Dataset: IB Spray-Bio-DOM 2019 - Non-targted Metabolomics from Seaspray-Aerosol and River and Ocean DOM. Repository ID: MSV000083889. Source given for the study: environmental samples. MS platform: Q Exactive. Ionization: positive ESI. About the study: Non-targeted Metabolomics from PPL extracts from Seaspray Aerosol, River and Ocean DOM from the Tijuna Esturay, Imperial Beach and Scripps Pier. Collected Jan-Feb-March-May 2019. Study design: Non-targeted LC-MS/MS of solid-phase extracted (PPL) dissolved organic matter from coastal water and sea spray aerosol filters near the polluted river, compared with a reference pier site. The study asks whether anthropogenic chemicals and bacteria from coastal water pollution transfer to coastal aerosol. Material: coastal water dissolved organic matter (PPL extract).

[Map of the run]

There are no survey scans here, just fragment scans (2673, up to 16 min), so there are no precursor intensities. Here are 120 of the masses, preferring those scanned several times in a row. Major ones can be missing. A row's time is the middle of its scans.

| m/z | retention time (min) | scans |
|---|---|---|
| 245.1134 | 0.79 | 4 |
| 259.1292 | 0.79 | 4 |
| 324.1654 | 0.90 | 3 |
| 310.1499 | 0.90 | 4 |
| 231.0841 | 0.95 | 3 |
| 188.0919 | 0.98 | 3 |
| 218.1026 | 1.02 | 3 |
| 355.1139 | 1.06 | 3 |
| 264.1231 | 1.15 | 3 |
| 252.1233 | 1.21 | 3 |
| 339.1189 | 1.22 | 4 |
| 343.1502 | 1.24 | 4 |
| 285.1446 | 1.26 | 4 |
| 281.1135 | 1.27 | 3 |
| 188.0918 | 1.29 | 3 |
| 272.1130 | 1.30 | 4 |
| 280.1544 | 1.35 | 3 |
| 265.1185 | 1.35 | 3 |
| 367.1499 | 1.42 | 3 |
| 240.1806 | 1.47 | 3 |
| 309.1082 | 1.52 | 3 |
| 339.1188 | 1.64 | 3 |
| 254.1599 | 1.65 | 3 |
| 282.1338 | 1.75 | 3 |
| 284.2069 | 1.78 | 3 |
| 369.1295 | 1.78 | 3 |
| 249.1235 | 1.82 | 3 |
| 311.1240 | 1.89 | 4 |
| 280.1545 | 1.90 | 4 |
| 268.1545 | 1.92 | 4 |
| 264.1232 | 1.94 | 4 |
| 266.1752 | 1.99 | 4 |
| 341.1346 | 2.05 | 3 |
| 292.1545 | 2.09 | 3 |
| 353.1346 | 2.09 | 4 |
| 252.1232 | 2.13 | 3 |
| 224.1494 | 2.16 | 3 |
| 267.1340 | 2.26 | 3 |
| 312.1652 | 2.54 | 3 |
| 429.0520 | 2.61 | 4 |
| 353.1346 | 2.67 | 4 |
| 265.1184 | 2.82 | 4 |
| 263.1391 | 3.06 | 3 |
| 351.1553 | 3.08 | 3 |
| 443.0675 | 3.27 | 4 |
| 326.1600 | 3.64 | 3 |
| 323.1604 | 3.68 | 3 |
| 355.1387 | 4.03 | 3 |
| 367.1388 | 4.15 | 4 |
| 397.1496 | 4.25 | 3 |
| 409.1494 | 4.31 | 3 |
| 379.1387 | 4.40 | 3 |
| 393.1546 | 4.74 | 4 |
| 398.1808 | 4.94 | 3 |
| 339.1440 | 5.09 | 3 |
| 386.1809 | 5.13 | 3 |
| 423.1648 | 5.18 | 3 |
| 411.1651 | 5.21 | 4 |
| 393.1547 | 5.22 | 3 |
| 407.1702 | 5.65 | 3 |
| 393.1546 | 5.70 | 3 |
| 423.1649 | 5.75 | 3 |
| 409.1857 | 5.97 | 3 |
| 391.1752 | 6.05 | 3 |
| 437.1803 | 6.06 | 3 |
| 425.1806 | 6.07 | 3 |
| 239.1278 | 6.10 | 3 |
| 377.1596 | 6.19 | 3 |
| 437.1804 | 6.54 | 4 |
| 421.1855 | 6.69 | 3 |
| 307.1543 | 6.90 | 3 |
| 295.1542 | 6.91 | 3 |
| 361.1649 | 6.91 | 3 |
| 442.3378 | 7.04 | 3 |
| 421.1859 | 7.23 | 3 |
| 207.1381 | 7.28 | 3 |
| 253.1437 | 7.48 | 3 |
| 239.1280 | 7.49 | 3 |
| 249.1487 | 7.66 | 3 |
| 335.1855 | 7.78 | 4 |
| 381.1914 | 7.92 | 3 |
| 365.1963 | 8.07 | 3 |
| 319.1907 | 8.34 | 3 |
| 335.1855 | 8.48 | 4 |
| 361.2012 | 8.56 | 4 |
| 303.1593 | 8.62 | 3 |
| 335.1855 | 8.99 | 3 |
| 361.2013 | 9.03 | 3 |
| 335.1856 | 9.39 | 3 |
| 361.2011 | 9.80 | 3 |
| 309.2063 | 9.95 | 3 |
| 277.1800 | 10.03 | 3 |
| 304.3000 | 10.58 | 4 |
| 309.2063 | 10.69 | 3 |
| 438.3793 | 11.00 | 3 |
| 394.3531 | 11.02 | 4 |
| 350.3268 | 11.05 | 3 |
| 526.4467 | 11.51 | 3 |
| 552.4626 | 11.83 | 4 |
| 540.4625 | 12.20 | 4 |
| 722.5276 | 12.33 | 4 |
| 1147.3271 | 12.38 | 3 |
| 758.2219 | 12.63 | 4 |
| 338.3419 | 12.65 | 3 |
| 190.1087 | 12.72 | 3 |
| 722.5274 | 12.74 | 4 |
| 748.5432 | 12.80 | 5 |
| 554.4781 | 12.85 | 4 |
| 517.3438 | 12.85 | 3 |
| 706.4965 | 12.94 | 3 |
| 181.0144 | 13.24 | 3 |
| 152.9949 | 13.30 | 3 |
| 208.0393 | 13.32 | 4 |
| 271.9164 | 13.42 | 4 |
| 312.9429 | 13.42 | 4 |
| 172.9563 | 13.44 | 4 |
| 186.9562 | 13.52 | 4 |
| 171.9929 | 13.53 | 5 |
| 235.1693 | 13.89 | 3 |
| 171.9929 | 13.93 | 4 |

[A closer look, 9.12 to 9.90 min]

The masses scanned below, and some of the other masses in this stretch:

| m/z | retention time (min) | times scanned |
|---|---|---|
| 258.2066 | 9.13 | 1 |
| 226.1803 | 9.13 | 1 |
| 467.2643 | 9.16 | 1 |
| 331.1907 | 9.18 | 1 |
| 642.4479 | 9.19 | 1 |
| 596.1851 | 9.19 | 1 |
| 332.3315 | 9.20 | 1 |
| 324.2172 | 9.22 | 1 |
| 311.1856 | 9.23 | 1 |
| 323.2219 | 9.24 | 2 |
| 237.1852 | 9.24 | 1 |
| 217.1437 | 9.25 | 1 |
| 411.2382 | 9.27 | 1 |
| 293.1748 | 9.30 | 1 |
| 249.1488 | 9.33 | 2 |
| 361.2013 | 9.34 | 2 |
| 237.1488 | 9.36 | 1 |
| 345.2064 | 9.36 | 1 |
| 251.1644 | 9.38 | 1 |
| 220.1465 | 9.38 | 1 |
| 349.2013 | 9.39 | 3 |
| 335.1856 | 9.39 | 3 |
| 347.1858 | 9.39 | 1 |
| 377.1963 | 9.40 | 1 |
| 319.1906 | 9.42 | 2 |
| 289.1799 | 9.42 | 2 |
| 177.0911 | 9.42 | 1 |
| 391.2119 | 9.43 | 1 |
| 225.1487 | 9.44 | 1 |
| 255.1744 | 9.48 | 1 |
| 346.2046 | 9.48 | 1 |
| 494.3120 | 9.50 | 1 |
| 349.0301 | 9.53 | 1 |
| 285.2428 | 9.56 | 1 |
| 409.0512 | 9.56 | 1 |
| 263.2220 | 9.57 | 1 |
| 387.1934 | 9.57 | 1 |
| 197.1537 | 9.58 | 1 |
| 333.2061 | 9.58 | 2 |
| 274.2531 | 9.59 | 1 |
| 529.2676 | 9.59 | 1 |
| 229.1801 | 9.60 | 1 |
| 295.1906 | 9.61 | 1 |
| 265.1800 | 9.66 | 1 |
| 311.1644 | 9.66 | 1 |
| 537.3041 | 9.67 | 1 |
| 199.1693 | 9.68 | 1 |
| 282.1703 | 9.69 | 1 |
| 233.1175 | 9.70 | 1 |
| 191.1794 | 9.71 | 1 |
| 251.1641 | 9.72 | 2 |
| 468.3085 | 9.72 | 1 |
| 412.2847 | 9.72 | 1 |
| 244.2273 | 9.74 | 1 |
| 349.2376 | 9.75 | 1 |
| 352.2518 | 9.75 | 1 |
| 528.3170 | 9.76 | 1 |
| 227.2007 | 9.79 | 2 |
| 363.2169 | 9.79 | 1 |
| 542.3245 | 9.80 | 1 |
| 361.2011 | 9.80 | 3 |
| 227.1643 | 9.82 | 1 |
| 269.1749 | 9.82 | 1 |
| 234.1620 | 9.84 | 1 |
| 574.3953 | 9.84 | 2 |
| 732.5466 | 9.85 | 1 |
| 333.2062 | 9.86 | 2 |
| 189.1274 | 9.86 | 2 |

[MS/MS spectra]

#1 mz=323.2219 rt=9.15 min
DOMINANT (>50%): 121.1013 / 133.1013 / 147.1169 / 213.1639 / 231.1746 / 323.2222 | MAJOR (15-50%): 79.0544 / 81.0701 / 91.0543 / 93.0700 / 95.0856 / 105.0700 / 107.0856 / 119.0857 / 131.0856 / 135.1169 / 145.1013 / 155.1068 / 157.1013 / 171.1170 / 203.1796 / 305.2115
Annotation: The ion is C19H31O4+. (p = 1.00).
Peak formulas, by exact mass: 323.2222 C19H31O4+ (precursor) | 305.2115 C19H29O3+ loss of H2O | 231.1746 C16H23O+ loss of C3H8O3 | 213.1639 C16H21+ | 203.1796 C15H23+ loss of C4H8O4 | 171.1170 C13H15+ | 157.1013 C12H13+ | 155.1068 C9H15O2+ loss of C10H16O2 | 147.1169 C11H15+ loss of C8H16O4 | 145.1013 C11H13+ loss of C8H18O4 | 135.1169 C10H15+ loss of C9H16O4 | 133.1013 C10H13+ loss of C9H18O4 | 131.0856 C10H11+ loss of C9H20O4 | 121.1013 C9H13+ | 119.0857 C9H11+ | 107.0856 C8H11+ | 105.0700 C8H9+ | 95.0856 C7H11+ | 93.0700 C7H9+ | 91.0543 C7H7+ | 81.0701 C6H9+ | 79.0544 C6H7+

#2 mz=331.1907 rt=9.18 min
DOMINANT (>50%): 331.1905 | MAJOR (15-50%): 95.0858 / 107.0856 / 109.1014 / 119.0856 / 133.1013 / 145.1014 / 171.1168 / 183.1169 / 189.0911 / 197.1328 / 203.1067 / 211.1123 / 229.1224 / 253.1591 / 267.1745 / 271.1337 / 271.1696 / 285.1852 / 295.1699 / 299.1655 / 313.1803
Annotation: The ion is C20H27O4+. (p = 1.00).
Peak formulas, by exact mass: 331.1905 C20H27O4+ (precursor) | 313.1803 C20H25O3+ loss of H2O | 295.1699 C20H23O2+ loss of 2 H2O | 285.1852 C19H25O2+ loss of CH2O2 | 271.1696 C18H23O2+ loss of C2H4O2 | 271.1337 C17H19O3+ loss of C3H8O | 267.1745 C19H23O+ loss of CH2O2 + H2O | 253.1591 C18H21O+ loss of C2H6O3 | 229.1224 C15H17O2+ loss of C5H10O2 | 211.1123 C15H15O+ loss of C5H12O3 | 203.1067 C13H15O2+ loss of C7H12O2 | 197.1328 C15H17+ loss of C5H10O4 | 189.0911 C12H13O2+ loss of C8H14O2 | 183.1169 C14H15+ loss of C6H12O4 | 171.1168 C13H15+ loss of C7H12O4 | 145.1014 C11H13+ loss of C9H14O4 | 133.1013 C10H13+ loss of C10H14O4 | 119.0856 C9H11+ | 109.1014 C8H13+ | 107.0856 C8H11+ | 95.0858 C7H11+

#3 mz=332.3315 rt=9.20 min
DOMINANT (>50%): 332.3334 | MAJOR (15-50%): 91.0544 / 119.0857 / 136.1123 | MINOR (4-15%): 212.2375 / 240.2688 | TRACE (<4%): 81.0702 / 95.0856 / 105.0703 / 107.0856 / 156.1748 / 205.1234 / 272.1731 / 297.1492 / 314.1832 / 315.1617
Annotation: The ion is C23H42N+. (p = 1.00).
Peak formulas, by exact mass: 332.3334 C23H42N+ (precursor) | 240.2688 C16H34N+ loss of C7H8 | 212.2375 C14H30N+ loss of C9H12 | 156.1748 C10H22N+ loss of C13H20 | 136.1123 C9H14N+ loss of C14H28 | 119.0857 C9H11+ | 107.0856 C8H11+ | 105.0703 C8H9+ | 95.0856 C7H11+ | 91.0544 C7H7+ | 81.0702 C6H9+

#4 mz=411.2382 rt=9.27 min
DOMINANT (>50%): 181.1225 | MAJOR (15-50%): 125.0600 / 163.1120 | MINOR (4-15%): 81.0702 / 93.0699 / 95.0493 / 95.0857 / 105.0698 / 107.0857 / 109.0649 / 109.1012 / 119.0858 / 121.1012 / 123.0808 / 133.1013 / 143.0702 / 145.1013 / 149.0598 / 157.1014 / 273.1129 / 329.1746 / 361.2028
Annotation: Likely formula C22H34O7 ([M+H]+, ion C22H35O7+). (p = 0.88).
Peak formulas, by exact mass: 329.1746 C20H25O4+ | 181.1225 C11H17O2+ | 163.1120 C11H15O+ | 157.1014 C12H13+ | 149.0598 C9H9O2+ | 145.1013 C11H13+ | 143.0702 C7H11O3+ | 133.1013 C10H13+ | 125.0600 C7H9O2+ | 123.0808 C8H11O+ | 121.1012 C9H13+ | 119.0858 C9H11+ | 109.1012 C8H13+ | 109.0649 C7H9O+ | 107.0857 C8H11+ | 105.0698 C8H9+ | 95.0857 C7H11+ | 95.0493 C6H7O+ | 93.0699 C7H9+ | 81.0702 C6H9+

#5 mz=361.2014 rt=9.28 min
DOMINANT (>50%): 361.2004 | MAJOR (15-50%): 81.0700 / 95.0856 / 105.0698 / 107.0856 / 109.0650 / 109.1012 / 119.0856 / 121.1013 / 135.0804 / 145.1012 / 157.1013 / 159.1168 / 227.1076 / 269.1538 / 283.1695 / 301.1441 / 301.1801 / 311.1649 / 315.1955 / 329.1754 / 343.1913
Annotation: The ion is C21H29O5+. (p = 1.00).
Peak formulas, by exact mass: 361.2004 C21H29O5+ (precursor) | 343.1913 C21H27O4+ loss of H2O | 329.1754 C20H25O4+ loss of CH4O | 315.1955 C20H27O3+ loss of CH2O2 | 311.1649 C20H23O3+ | 301.1801 C19H25O3+ loss of C2H4O2 | 301.1441 C18H21O4+ loss of C3H8O | 283.1695 C19H23O2+ loss of C2H6O3 | 269.1538 C18H21O2+ loss of C3H8O3 | 227.1076 C15H15O2+ loss of C6H14O3 | 159.1168 C12H15+ | 157.1013 C12H13+ | 145.1012 C11H13+ | 135.0804 C9H11O+ | 121.1013 C9H13+ | 119.0856 C9H11+ | 109.1012 C8H13+ | 109.0650 C7H9O+ | 107.0856 C8H11+ | 105.0698 C8H9+ | 95.0856 C7H11+ | 81.0700 C6H9+

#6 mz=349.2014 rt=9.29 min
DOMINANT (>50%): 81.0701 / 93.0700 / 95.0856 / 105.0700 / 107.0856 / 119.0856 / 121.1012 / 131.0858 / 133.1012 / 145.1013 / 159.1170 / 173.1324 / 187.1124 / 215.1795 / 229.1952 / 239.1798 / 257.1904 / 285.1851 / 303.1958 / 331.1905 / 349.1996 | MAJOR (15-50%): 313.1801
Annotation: Likely formula C20H28O5 ([M+H]+, ion C20H29O5+). (p = 0.86).
Peak formulas, by exact mass: 349.1996 C20H29O5+ (precursor) | 331.1905 C20H27O4+ loss of H2O | 313.1801 C20H25O3+ loss of 2 H2O | 303.1958 C19H27O3+ loss of CH2O2 | 285.1851 C19H25O2+ loss of CH2O2 + H2O | 257.1904 C18H25O+ loss of C2H4O4 | 239.1798 C18H23+ loss of C2H6O5 | 229.1952 C17H25+ loss of C3H4O5 | 215.1795 C16H23+ loss of C4H6O5 | 187.1124 C13H15O+ loss of C7H14O4 | 173.1324 C13H17+ loss of C7H12O5 | 159.1170 C12H15+ loss of C8H14O5 | 145.1013 C11H13+ | 133.1012 C10H13+ | 131.0858 C10H11+ | 121.1012 C9H13+ | 119.0856 C9H11+ | 107.0856 C8H11+ | 105.0700 C8H9+ | 95.0856 C7H11+ | 93.0700 C7H9+ | 81.0701 C6H9+

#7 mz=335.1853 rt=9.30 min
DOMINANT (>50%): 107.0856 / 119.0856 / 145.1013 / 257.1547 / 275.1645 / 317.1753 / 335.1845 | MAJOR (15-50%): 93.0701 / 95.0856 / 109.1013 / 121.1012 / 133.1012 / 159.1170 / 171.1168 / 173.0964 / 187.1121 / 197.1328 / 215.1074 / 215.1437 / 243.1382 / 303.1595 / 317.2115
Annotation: The ion is C19H27O5+. (p = 1.00).
Peak formulas, by exact mass: 335.1845 C19H27O5+ (precursor) | 317.1753 C19H25O4+ loss of H2O | 303.1595 C18H23O4+ loss of CH4O | 275.1645 C17H23O3+ loss of C2H4O2 | 257.1547 C17H21O2+ loss of C2H6O3 | 243.1382 C16H19O2+ loss of C3H8O3 | 215.1437 C15H19O+ loss of C4H8O4 | 215.1074 C14H15O2+ loss of C5H12O3 | 197.1328 C15H17+ loss of C4H10O5 | 187.1121 C13H15O+ loss of C6H12O4 | 173.0964 C12H13O+ loss of C7H14O4 | 171.1168 C13H15+ loss of C6H12O5 | 159.1170 C12H15+ loss of C7H12O5 | 145.1013 C11H13+ loss of C8H14O5 | 133.1012 C10H13+ | 121.1012 C9H13+ | 119.0856 C9H11+ | 109.1013 C8H13+ | 107.0856 C8H11+ | 95.0856 C7H11+ | 93.0701 C7H9+

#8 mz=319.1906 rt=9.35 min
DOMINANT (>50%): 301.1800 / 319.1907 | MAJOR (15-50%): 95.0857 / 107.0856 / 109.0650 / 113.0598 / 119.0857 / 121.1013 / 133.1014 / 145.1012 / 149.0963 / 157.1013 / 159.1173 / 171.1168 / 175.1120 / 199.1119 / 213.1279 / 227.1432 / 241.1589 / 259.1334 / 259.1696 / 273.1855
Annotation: The ion is C19H27O4+. (p = 1.00).
Peak formulas, by exact mass: 319.1907 C19H27O4+ (precursor) | 301.1800 C19H25O3+ loss of H2O | 273.1855 C18H25O2+ loss of CH2O2 | 259.1696 C17H23O2+ loss of C2H4O2 | 259.1334 C16H19O3+ loss of C3H8O | 241.1589 C17H21O+ loss of C2H6O3 | 227.1432 C16H19O+ loss of C3H8O3 | 213.1279 C15H17O+ loss of C4H10O3 | 199.1119 C14H15O+ loss of C5H12O3 | 175.1120 C12H15O+ loss of C7H12O3 | 171.1168 C13H15+ loss of C6H12O4 | 159.1173 C12H15+ loss of C7H12O4 | 157.1013 C12H13+ loss of C7H14O4 | 149.0963 C10H13O+ loss of C9H14O3 | 145.1012 C11H13+ loss of C8H14O4 | 133.1014 C10H13+ loss of C9H14O4 | 121.1013 C9H13+ loss of C10H14O4 | 119.0857 C9H11+ | 113.0598 C6H9O2+ | 109.0650 C7H9O+ | 107.0856 C8H11+ | 95.0857 C7H11+

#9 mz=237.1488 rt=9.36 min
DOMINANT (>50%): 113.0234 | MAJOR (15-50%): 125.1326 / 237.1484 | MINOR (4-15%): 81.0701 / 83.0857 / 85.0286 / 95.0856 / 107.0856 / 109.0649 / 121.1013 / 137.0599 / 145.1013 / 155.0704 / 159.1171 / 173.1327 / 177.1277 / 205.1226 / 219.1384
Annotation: The ion is C14H21O3+. (p = 1.00).
Peak formulas, by exact mass: 237.1484 C14H21O3+ (precursor) | 219.1384 C14H19O2+ loss of H2O | 205.1226 C13H17O2+ loss of CH4O | 177.1277 C12H17O+ loss of C2H4O2 | 173.1327 C13H17+ loss of CH2O2 + H2O | 159.1171 C12H15+ loss of C2H6O3 | 155.0704 C8H11O3+ loss of C6H10 | 145.1013 C11H13+ loss of C3H8O3 | 137.0599 C8H9O2+ loss of C6H12O | 125.1326 C9H17+ loss of C5H4O3 | 121.1013 C9H13+ loss of C5H8O3 | 113.0234 C5H5O3+ loss of C9H16 | 109.0649 C7H9O+ loss of C7H12O2 | 107.0856 C8H11+ loss of C6H10O3 | 95.0856 C7H11+ loss of C7H10O3 | 85.0286 C4H5O2+ loss of C10H16O | 83.0857 C6H11+ loss of C8H10O3 | 81.0701 C6H9+ loss of C8H12O3

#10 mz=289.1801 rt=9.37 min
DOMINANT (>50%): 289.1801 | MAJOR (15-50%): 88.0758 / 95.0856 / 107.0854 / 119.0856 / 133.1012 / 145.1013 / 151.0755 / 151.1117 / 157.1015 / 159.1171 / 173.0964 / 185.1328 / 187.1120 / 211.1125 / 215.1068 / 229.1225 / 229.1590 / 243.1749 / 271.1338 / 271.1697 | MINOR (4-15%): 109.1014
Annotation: The ion is C18H25O3+. (p = 1.00).
Peak formulas, by exact mass: 289.1801 C18H25O3+ (precursor) | 271.1697 C18H23O2+ loss of H2O | 243.1749 C17H23O+ loss of CH2O2 | 229.1590 C16H21O+ loss of C2H4O2 | 229.1225 C15H17O2+ loss of C3H8O | 215.1068 C14H15O2+ loss of C4H10O | 211.1125 C15H15O+ | 187.1120 C13H15O+ loss of C5H10O2 | 185.1328 C14H17+ loss of C4H8O3 | 173.0964 C12H13O+ loss of C6H12O2 | 159.1171 C12H15+ loss of C6H10O3 | 157.1015 C12H13+ loss of C6H12O3 | 151.1117 C10H15O+ loss of C8H10O2 | 151.0755 C9H11O2+ loss of C9H14O | 145.1013 C11H13+ loss of C7H12O3 | 133.1012 C10H13+ loss of C8H12O3 | 119.0856 C9H11+ loss of C9H14O3 | 109.1014 C8H13+ loss of C10H12O3 | 107.0854 C8H11+ loss of C10H14O3 | 95.0856 C7H11+ loss of C11H14O3

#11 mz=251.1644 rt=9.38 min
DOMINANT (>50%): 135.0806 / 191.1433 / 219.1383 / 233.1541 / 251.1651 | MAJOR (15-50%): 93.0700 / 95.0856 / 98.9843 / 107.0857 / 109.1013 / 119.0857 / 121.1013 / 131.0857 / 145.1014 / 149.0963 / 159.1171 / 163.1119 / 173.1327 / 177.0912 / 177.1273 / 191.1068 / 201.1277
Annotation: Level 3: related to the [M+H]+ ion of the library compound, CC(C(=O)O)=C1CCC2(C)CCC(=O)C(C)C2C1=O, with +H2 -O (-13.9793 Da). Ion C15H23O3+, neutral C15H22O3. Reads as a carbonyl reduced to CH2. The formula is firmer than the structure.
Peak formulas, by exact mass: 251.1651 C15H23O3+ (precursor) | 233.1541 C15H21O2+ loss of H2O | 219.1383 C14H19O2+ loss of CH4O | 201.1277 C14H17O+ | 191.1433 C13H19O+ loss of C2H4O2 | 191.1068 C12H15O2+ loss of C3H8O | 177.1273 C12H17O+ loss of C3H6O2 | 177.0912 C11H13O2+ loss of C4H10O | 173.1327 C13H17+ loss of C2H6O3 | 163.1119 C11H15O+ loss of C4H8O2 | 159.1171 C12H15+ loss of C3H8O3 | 149.0963 C10H13O+ loss of C5H10O2 | 145.1014 C11H13+ loss of C4H10O3 | 135.0806 C9H11O+ loss of C6H12O2 | 131.0857 C10H11+ loss of C5H12O3 | 121.1013 C9H13+ loss of C6H10O3 | 119.0857 C9H11+ loss of C6H12O3 | 109.1013 C8H13+ loss of C7H10O3 | 107.0857 C8H11+ loss of C7H12O3 | 95.0856 C7H11+ loss of C8H12O3 | 93.0700 C7H9+ loss of C8H14O3

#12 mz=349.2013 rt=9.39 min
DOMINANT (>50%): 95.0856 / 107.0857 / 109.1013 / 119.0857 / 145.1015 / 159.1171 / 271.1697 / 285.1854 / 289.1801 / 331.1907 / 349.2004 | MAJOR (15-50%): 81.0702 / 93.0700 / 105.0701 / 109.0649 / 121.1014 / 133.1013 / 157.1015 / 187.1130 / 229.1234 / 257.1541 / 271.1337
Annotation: Likely formula C20H28O5 ([M+H]+, ion C20H29O5+). (p = 0.86).
Peak formulas, by exact mass: 349.2004 C20H29O5+ (precursor) | 331.1907 C20H27O4+ loss of H2O | 289.1801 C18H25O3+ loss of C2H4O2 | 285.1854 C19H25O2+ loss of CH2O2 + H2O | 271.1697 C18H23O2+ loss of C2H6O3 | 271.1337 C17H19O3+ | 257.1541 C17H21O2+ loss of C3H8O3 | 229.1234 C15H17O2+ loss of C5H12O3 | 159.1171 C12H15+ loss of C8H14O5 | 157.1015 C12H13+ loss of C8H16O5 | 145.1015 C11H13+ | 133.1013 C10H13+ | 121.1014 C9H13+ | 119.0857 C9H11+ | 109.1013 C8H13+ | 109.0649 C7H9O+ | 107.0857 C8H11+ | 105.0701 C8H9+ | 95.0856 C7H11+ | 93.0700 C7H9+ | 81.0702 C6H9+

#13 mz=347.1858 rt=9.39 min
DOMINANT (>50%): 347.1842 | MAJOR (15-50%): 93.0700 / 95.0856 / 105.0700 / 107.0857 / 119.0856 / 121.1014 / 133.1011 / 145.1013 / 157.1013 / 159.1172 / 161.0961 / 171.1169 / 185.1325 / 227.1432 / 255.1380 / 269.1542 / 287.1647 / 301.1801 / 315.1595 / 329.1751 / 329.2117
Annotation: The ion is C20H27O5+. (p = 1.00).
Peak formulas, by exact mass: 347.1842 C20H27O5+ (precursor) | 329.1751 C20H25O4+ loss of H2O | 315.1595 C19H23O4+ loss of CH4O | 301.1801 C19H25O3+ loss of CH2O2 | 287.1647 C18H23O3+ loss of C2H4O2 | 269.1542 C18H21O2+ loss of C2H6O3 | 255.1380 C17H19O2+ loss of C3H8O3 | 227.1432 C16H19O+ loss of C4H8O4 | 185.1325 C14H17+ loss of C6H10O5 | 171.1169 C13H15+ loss of C7H12O5 | 161.0961 C11H13O+ loss of C9H14O4 | 159.1172 C12H15+ loss of C8H12O5 | 157.1013 C12H13+ loss of C8H14O5 | 145.1013 C11H13+ | 133.1011 C10H13+ | 121.1014 C9H13+ | 119.0856 C9H11+ | 107.0857 C8H11+ | 105.0700 C8H9+ | 95.0856 C7H11+ | 93.0700 C7H9+

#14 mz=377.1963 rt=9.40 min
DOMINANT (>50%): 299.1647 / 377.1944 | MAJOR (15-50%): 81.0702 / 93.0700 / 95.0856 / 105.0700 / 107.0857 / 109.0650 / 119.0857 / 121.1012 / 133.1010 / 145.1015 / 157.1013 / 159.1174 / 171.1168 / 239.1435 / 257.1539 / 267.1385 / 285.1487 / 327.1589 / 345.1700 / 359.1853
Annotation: Likely formula C21H28O6 ([M+H]+, ion C21H29O6+). (p = 0.87). Likely class: Prenol lipids.
Peak formulas, by exact mass: 377.1944 C21H29O6+ (precursor) | 359.1853 C21H27O5+ loss of H2O | 345.1700 C20H25O5+ loss of CH4O | 327.1589 C20H23O4+ | 299.1647 C19H23O3+ loss of C2H6O3 | 285.1487 C18H21O3+ loss of C3H8O3 | 267.1385 C18H19O2+ | 257.1539 C17H21O2+ loss of C4H8O4 | 239.1435 C17H19O+ loss of C4H10O5 | 171.1168 C13H15+ | 159.1174 C12H15+ | 157.1013 C12H13+ | 145.1015 C11H13+ | 133.1010 C10H13+ | 121.1012 C9H13+ | 119.0857 C9H11+ | 109.0650 C7H9O+ | 107.0857 C8H11+ | 105.0700 C8H9+ | 95.0856 C7H11+ | 93.0700 C7H9+ | 81.0702 C6H9+

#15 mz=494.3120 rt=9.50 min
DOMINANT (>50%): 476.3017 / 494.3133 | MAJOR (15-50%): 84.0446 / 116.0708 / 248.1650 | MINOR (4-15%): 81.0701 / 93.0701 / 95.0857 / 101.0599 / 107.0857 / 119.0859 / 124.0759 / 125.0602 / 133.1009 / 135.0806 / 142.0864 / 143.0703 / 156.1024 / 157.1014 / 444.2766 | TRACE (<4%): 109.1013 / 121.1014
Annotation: Likely formula C27H43NO7 ([M+H]+, ion C27H44NO7+). (p = 0.81).
Peak formulas, by exact mass: 494.3133 C27H44NO7+ (precursor) | 476.3017 C27H42NO6+ loss of H2O | 248.1650 C15H22NO2+ | 157.1014 C12H13+ | 156.1024 C8H14NO2+ | 143.0703 C7H11O3+ | 142.0864 C7H12NO2+ | 135.0806 C9H11O+ | 133.1009 C10H13+ | 125.0602 C7H9O2+ | 124.0759 C7H10NO+ | 121.1014 C9H13+ | 119.0859 C9H11+ | 116.0708 C5H10NO2+ | 109.1013 C8H13+ | 107.0857 C8H11+ | 101.0599 C5H9O2+ | 95.0857 C7H11+ | 93.0701 C7H9+ | 84.0446 C4H6NO+ | 81.0701 C6H9+

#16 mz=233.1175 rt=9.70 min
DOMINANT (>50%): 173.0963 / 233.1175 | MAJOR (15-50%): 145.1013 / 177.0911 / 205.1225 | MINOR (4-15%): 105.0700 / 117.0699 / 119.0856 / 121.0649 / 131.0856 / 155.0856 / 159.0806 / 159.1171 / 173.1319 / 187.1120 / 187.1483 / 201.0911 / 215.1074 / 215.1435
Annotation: The ion is C14H17O3+. (p = 1.00).
Peak formulas, by exact mass: 233.1175 C14H17O3+ (precursor) | 215.1074 C14H15O2+ loss of H2O | 205.1225 C13H17O2+ loss of CO | 201.0911 C13H13O2+ loss of CH4O | 187.1120 C13H15O+ loss of CH2O2 | 177.0911 C11H13O2+ loss of C3H4O | 173.0963 C12H13O+ loss of C2H4O2 | 159.1171 C12H15+ loss of C2H2O3 | 159.0806 C11H11O+ loss of C3H6O2 | 155.0856 C12H11+ loss of C2H6O3 | 145.1013 C11H13+ loss of C3H4O3 | 131.0856 C10H11+ loss of C4H6O3 | 121.0649 C8H9O+ loss of C6H8O2 | 119.0856 C9H11+ loss of C5H6O3 | 117.0699 C9H9+ loss of C5H8O3 | 105.0700 C8H9+ loss of C6H8O3

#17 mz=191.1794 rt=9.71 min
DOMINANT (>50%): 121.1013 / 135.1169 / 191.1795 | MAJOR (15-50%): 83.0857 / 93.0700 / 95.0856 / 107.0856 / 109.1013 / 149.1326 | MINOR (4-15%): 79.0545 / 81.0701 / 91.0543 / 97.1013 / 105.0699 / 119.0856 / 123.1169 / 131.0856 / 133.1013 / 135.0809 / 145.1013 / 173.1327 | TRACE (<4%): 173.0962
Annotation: The ion is C14H23+. (p = 1.00).
Peak formulas, by exact mass: 191.1795 C14H23+ (precursor) | 149.1326 C11H17+ loss of C3H6 | 135.1169 C10H15+ loss of C4H8 | 133.1013 C10H13+ loss of C4H10 | 123.1169 C9H15+ loss of C5H8 | 121.1013 C9H13+ loss of C5H10 | 119.0856 C9H11+ loss of C5H12 | 109.1013 C8H13+ loss of C6H10 | 107.0856 C8H11+ loss of C6H12 | 105.0699 C8H9+ loss of C6H14 | 97.1013 C7H13+ loss of C7H10 | 95.0856 C7H11+ loss of C7H12 | 93.0700 C7H9+ loss of C7H14 | 91.0543 C7H7+ loss of C7H16 | 83.0857 C6H11+ loss of C8H12 | 81.0701 C6H9+ loss of C8H14 | 79.0545 C6H7+ loss of C8H16

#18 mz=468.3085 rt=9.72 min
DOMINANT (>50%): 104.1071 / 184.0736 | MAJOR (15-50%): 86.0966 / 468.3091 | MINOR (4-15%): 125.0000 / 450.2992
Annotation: Level 3: LPC 14:0 | C22H46NO7P | [M+H]+.
Peak formulas, by exact mass: 468.3091 C22H47NO7P+ (precursor) | 450.2992 C22H45NO6P+ loss of H2O | 184.0736 C5H15NO4P+ | 125.0000 C2H6O4P+ | 104.1071 C5H14NO+ | 86.0966 C5H12N+

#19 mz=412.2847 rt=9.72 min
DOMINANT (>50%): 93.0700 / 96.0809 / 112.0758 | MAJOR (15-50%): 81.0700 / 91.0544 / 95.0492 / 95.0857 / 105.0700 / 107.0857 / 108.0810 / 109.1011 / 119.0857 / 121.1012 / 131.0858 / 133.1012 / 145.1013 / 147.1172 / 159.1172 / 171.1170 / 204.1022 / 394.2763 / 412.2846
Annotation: The ion is C26H38NO3+. (p = 0.99).
Peak formulas, by exact mass: 412.2846 C26H38NO3+ (precursor) | 204.1022 C12H14NO2+ | 171.1170 C13H15+ | 159.1172 C12H15+ | 147.1172 C11H15+ | 145.1013 C11H13+ | 133.1012 C10H13+ | 131.0858 C10H11+ | 121.1012 C9H13+ | 119.0857 C9H11+ | 112.0758 C6H10NO+ | 109.1011 C8H13+ | 108.0810 C7H10N+ | 107.0857 C8H11+ | 105.0700 C8H9+ | 96.0809 C6H10N+ | 95.0857 C7H11+ | 95.0492 C6H7O+ | 93.0700 C7H9+ | 91.0544 C7H7+ | 81.0700 C6H9+

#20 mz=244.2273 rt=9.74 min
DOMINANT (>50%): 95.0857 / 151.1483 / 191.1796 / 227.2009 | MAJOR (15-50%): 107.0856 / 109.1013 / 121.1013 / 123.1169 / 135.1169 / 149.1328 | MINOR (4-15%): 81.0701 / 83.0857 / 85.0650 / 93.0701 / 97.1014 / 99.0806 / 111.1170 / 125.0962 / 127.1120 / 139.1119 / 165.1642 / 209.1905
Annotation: The ion is C14H30NO2+. (p = 1.00).
Peak formulas, by exact mass: 227.2009 C14H27O2+ loss of NH3 | 209.1905 C14H25O+ loss of H2O + NH3 | 191.1796 C14H23+ loss of 2 H2O + NH3 | 165.1642 C12H21+ | 151.1483 C11H19+ | 149.1328 C11H17+ | 127.1120 C8H15O+ loss of C6H15NO | 125.0962 C8H13O+ | 123.1169 C9H15+ | 121.1013 C9H13+ | 111.1170 C8H15+ loss of C6H15NO2 | 109.1013 C8H13+ | 107.0856 C8H11+ | 99.0806 C6H11O+ loss of C8H19NO | 97.1014 C7H13+ loss of C7H17NO2 | 95.0857 C7H11+ | 93.0701 C7H9+ | 85.0650 C5H9O+ loss of C9H21NO | 83.0857 C6H11+ loss of C8H19NO2 | 81.0701 C6H9+

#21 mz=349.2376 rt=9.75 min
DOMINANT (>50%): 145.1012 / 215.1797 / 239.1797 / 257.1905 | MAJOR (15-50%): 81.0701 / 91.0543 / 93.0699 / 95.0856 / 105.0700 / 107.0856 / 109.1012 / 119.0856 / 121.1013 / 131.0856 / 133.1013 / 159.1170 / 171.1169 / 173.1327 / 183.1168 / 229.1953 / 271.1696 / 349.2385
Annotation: The ion is C21H33O4+. (p = 1.00).
Peak formulas, by exact mass: 349.2385 C21H33O4+ (precursor) | 271.1696 C18H23O2+ | 257.1905 C18H25O+ loss of C3H8O3 | 239.1797 C18H23+ | 229.1953 C17H25+ loss of C4H8O4 | 215.1797 C16H23+ loss of C5H10O4 | 183.1168 C14H15+ | 173.1327 C13H17+ loss of C8H16O4 | 171.1169 C13H15+ loss of C8H18O4 | 159.1170 C12H15+ loss of C9H18O4 | 145.1012 C11H13+ | 133.1013 C10H13+ | 131.0856 C10H11+ | 121.1013 C9H13+ | 119.0856 C9H11+ | 109.1012 C8H13+ | 107.0856 C8H11+ | 105.0700 C8H9+ | 95.0856 C7H11+ | 93.0699 C7H9+ | 91.0543 C7H7+ | 81.0701 C6H9+

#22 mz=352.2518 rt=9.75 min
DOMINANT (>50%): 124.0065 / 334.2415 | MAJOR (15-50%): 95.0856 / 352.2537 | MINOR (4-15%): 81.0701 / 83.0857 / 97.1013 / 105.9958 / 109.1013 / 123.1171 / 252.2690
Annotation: Likely formula C17H37NO4S ([M+H]+, ion C17H38NO4S+). (p = 0.98). Likely class: Organic sulfonic acids and derivatives.
Peak formulas, by exact mass: 352.2537 C17H38NO4S+ (precursor) | 334.2415 C17H36NO3S+ loss of H2O | 252.2690 C17H34N+ | 124.0065 C2H6NO3S+ | 123.1171 C9H15+ | 109.1013 C8H13+ | 105.9958 C2H4NO2S+ | 97.1013 C7H13+ | 95.0856 C7H11+ | 83.0857 C6H11+ | 81.0701 C6H9+

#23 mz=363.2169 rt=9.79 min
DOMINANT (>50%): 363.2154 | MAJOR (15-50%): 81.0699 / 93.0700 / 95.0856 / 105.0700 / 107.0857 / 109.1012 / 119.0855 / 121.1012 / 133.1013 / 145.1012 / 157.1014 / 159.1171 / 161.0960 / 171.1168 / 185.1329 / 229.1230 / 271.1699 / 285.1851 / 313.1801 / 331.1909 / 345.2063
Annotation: The ion is C21H31O5+. (p = 1.00).
Peak formulas, by exact mass: 363.2154 C21H31O5+ (precursor) | 345.2063 C21H29O4+ loss of H2O | 331.1909 C20H27O4+ loss of CH4O | 313.1801 C20H25O3+ | 285.1851 C19H25O2+ loss of C2H6O3 | 271.1699 C18H23O2+ loss of C3H8O3 | 229.1230 C15H17O2+ loss of C6H14O3 | 185.1329 C14H17+ loss of C7H14O5 | 171.1168 C13H15+ loss of C8H16O5 | 161.0960 C11H13O+ | 159.1171 C12H15+ | 157.1014 C12H13+ | 145.1012 C11H13+ | 133.1013 C10H13+ | 121.1012 C9H13+ | 119.0855 C9H11+ | 109.1012 C8H13+ | 107.0857 C8H11+ | 105.0700 C8H9+ | 95.0856 C7H11+ | 93.0700 C7H9+ | 81.0699 C6H9+
Ranked candidates for C21H30O5 [M+H]+: ludongnin G, COC1OCC2(C)CCCC3(COC(=O)C45CC(CCC43)C(C)C5=O)C12 (4%) | COC1CC2C3(C)CCC(OC3=O)C2(C)C23CCC(C(C)C)(C=C12)OO3 (4%) | COC1CC(C)C2CC3OC(=O)CC4C(C)=CC(=O)C(C34C)C2(C)C1O (3%) | something else (89%)

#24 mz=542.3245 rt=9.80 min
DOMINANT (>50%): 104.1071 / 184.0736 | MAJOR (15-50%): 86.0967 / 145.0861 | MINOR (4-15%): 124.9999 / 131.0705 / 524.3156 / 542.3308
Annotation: [M+H]+ of LPC 20:5, C28H48NO7P (rule-based lipid annotation).
Peak formulas, by exact mass: 542.3308 C28H49NO7P+ (precursor) | 524.3156 C28H47NO6P+ loss of H2O | 184.0736 C5H15NO4P+ | 145.0861 C7H13O3+ | 131.0705 C6H11O3+ | 124.9999 C2H6O4P+ | 104.1071 C5H14NO+ | 86.0967 C5H12N+

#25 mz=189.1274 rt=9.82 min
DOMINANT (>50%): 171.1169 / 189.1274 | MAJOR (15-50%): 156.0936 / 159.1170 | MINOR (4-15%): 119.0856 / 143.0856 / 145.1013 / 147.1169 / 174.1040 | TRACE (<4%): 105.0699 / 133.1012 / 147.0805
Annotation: The ion is C13H17O+. (p = 1.00).
Peak formulas, by exact mass: 189.1274 C13H17O+ (precursor) | 171.1169 C13H15+ loss of H2O | 159.1170 C12H15+ loss of CH2O | 156.0936 C12H12+• | 147.1169 C11H15+ loss of C2H2O | 147.0805 C10H11O+ loss of C3H6 | 145.1013 C11H13+ loss of C2H4O | 143.0856 C11H11+ loss of C2H6O | 133.1012 C10H13+ loss of C3H4O | 119.0856 C9H11+ loss of C4H6O | 105.0699 C8H9+ loss of C5H8O

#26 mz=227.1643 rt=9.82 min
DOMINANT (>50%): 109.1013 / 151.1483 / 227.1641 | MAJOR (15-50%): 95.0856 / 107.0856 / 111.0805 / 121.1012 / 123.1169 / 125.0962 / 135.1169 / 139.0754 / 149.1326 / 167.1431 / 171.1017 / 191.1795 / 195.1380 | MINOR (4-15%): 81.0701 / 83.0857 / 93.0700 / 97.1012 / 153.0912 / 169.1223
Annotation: Likely formula C13H22O3 ([M+H]+, ion C13H23O3+). (p = 0.82).
Peak formulas, by exact mass: 227.1641 C13H23O3+ (precursor) | 195.1380 C12H19O2+ loss of CH4O | 171.1017 C9H15O3+ loss of C4H8 | 169.1223 C10H17O2+ loss of C3H6O | 167.1431 C11H19O+ loss of C2H4O2 | 153.0912 C9H13O2+ loss of C4H10O | 151.1483 C11H19+ loss of C2H4O3 | 149.1326 C11H17+ loss of C2H6O3 | 139.0754 C8H11O2+ loss of C5H12O | 135.1169 C10H15+ loss of C3H8O3 | 125.0962 C8H13O+ loss of C5H10O2 | 123.1169 C9H15+ loss of C4H8O3 | 121.1012 C9H13+ loss of C4H10O3 | 111.0805 C7H11O+ loss of C6H12O2 | 109.1013 C8H13+ loss of C5H10O3 | 107.0856 C8H11+ loss of C5H12O3 | 97.1012 C7H13+ loss of C6H10O3 | 95.0856 C7H11+ loss of C6H12O3 | 93.0700 C7H9+ loss of C6H14O3 | 83.0857 C6H11+ loss of C7H12O3 | 81.0701 C6H9+ loss of C7H14O3

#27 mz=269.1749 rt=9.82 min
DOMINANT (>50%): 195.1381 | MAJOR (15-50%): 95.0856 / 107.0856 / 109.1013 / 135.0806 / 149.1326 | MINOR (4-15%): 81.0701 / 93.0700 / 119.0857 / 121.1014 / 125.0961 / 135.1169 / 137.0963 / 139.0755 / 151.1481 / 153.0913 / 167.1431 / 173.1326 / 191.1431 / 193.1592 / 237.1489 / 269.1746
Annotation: Likely formula C15H24O4 ([M+H]+, ion C15H25O4+). (p = 0.89).
Peak formulas, by exact mass: 269.1746 C15H25O4+ (precursor) | 237.1489 C14H21O3+ loss of CH4O | 195.1381 C12H19O2+ loss of C3H6O2 | 193.1592 C13H21O+ loss of C2H4O3 | 191.1431 C13H19O+ loss of C2H6O3 | 173.1326 C13H17+ | 167.1431 C11H19O+ loss of C4H6O3 | 153.0913 C9H13O2+ loss of C6H12O2 | 151.1481 C11H19+ loss of C4H6O4 | 149.1326 C11H17+ loss of C4H8O4 | 139.0755 C8H11O2+ loss of C7H14O2 | 137.0963 C9H13O+ loss of C6H12O3 | 135.1169 C10H15+ loss of C5H10O4 | 135.0806 C9H11O+ loss of C6H14O3 | 125.0961 C8H13O+ loss of C7H12O3 | 121.1014 C9H13+ loss of C6H12O4 | 119.0857 C9H11+ loss of C6H14O4 | 109.1013 C8H13+ loss of C7H12O4 | 107.0856 C8H11+ loss of C7H14O4 | 95.0856 C7H11+ loss of C8H14O4 | 93.0700 C7H9+ loss of C8H16O4 | 81.0701 C6H9+ loss of C9H16O4

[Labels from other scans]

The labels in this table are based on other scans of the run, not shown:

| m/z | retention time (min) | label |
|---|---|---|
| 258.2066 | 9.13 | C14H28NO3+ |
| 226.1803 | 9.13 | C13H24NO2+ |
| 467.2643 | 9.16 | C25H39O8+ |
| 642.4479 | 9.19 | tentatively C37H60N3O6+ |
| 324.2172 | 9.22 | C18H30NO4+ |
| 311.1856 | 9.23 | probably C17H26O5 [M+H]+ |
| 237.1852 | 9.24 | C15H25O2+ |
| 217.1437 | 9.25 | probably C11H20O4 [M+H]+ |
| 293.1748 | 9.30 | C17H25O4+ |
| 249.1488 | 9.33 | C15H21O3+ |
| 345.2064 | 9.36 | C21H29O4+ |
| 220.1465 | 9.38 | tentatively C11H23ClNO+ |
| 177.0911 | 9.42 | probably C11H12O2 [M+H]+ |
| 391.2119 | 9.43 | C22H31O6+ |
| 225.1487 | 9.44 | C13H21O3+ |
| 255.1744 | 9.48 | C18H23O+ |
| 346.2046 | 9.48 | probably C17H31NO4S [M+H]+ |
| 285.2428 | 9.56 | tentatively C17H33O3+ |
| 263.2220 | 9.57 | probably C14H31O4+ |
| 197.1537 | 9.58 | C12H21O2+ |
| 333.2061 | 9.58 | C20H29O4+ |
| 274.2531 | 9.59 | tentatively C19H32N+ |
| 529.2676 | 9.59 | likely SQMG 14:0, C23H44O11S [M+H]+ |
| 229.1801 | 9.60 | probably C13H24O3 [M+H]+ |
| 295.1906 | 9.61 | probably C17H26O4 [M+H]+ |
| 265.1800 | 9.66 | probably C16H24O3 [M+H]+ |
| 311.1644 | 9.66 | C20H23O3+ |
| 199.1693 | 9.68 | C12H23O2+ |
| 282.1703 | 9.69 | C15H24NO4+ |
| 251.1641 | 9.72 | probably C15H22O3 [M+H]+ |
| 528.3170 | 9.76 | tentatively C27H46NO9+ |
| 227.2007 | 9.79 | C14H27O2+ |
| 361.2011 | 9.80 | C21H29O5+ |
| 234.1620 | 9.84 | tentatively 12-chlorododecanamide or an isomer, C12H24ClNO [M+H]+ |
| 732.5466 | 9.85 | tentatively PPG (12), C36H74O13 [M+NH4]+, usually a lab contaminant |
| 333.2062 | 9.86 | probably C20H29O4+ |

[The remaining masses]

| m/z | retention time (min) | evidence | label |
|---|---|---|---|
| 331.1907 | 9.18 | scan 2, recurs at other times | C20H27O4+ (perhaps background, or a peak's tail) |
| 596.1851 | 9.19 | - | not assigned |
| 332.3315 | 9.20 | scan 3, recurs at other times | C23H42N+ (perhaps background, or a peak's tail) |
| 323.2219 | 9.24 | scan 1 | C19H31O4+ |
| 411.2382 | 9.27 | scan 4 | probably C22H34O7 [M+H]+ |
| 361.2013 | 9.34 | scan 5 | C21H29O5+ |
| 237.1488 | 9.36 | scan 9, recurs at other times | C14H21O3+ (perhaps background, or a peak's tail) |
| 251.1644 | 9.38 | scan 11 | probably C15H22O3 [M+H]+ |
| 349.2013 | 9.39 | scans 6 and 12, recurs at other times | probably C20H28O5 [M+H]+ (perhaps background, or a peak's tail) |
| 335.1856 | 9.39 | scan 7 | C19H27O5+ |
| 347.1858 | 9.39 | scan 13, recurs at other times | C20H27O5+ (perhaps background, or a peak's tail) |
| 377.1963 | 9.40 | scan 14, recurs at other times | probably C21H28O6 [M+H]+ (perhaps background, or a peak's tail) |
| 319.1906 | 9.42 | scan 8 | C19H27O4+ |
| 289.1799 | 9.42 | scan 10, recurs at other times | C18H25O3+ (perhaps background, or a peak's tail) |
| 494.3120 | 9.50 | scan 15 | probably C27H43NO7 [M+H]+ |
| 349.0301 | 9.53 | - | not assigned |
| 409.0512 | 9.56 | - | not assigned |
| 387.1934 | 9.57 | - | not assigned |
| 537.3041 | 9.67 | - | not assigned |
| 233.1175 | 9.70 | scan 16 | C14H17O3+ |
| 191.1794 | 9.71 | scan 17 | C14H23+ |
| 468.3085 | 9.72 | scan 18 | LPC 14:0, C22H46NO7P [M+H]+ |
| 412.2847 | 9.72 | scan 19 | C26H38NO3+ |
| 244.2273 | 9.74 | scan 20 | C14H30NO2+ |
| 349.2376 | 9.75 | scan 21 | C21H33O4+ |
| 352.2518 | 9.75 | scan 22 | probably C17H37NO4S [M+H]+ |
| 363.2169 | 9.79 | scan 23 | C21H31O5+ |
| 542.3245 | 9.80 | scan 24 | LPC 20:5, C28H48NO7P [M+H]+ |
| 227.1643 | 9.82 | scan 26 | probably C13H22O3 [M+H]+ |
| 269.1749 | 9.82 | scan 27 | probably C15H24O4 [M+H]+ |
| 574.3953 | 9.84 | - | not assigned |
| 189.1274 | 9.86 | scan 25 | C13H17O+ |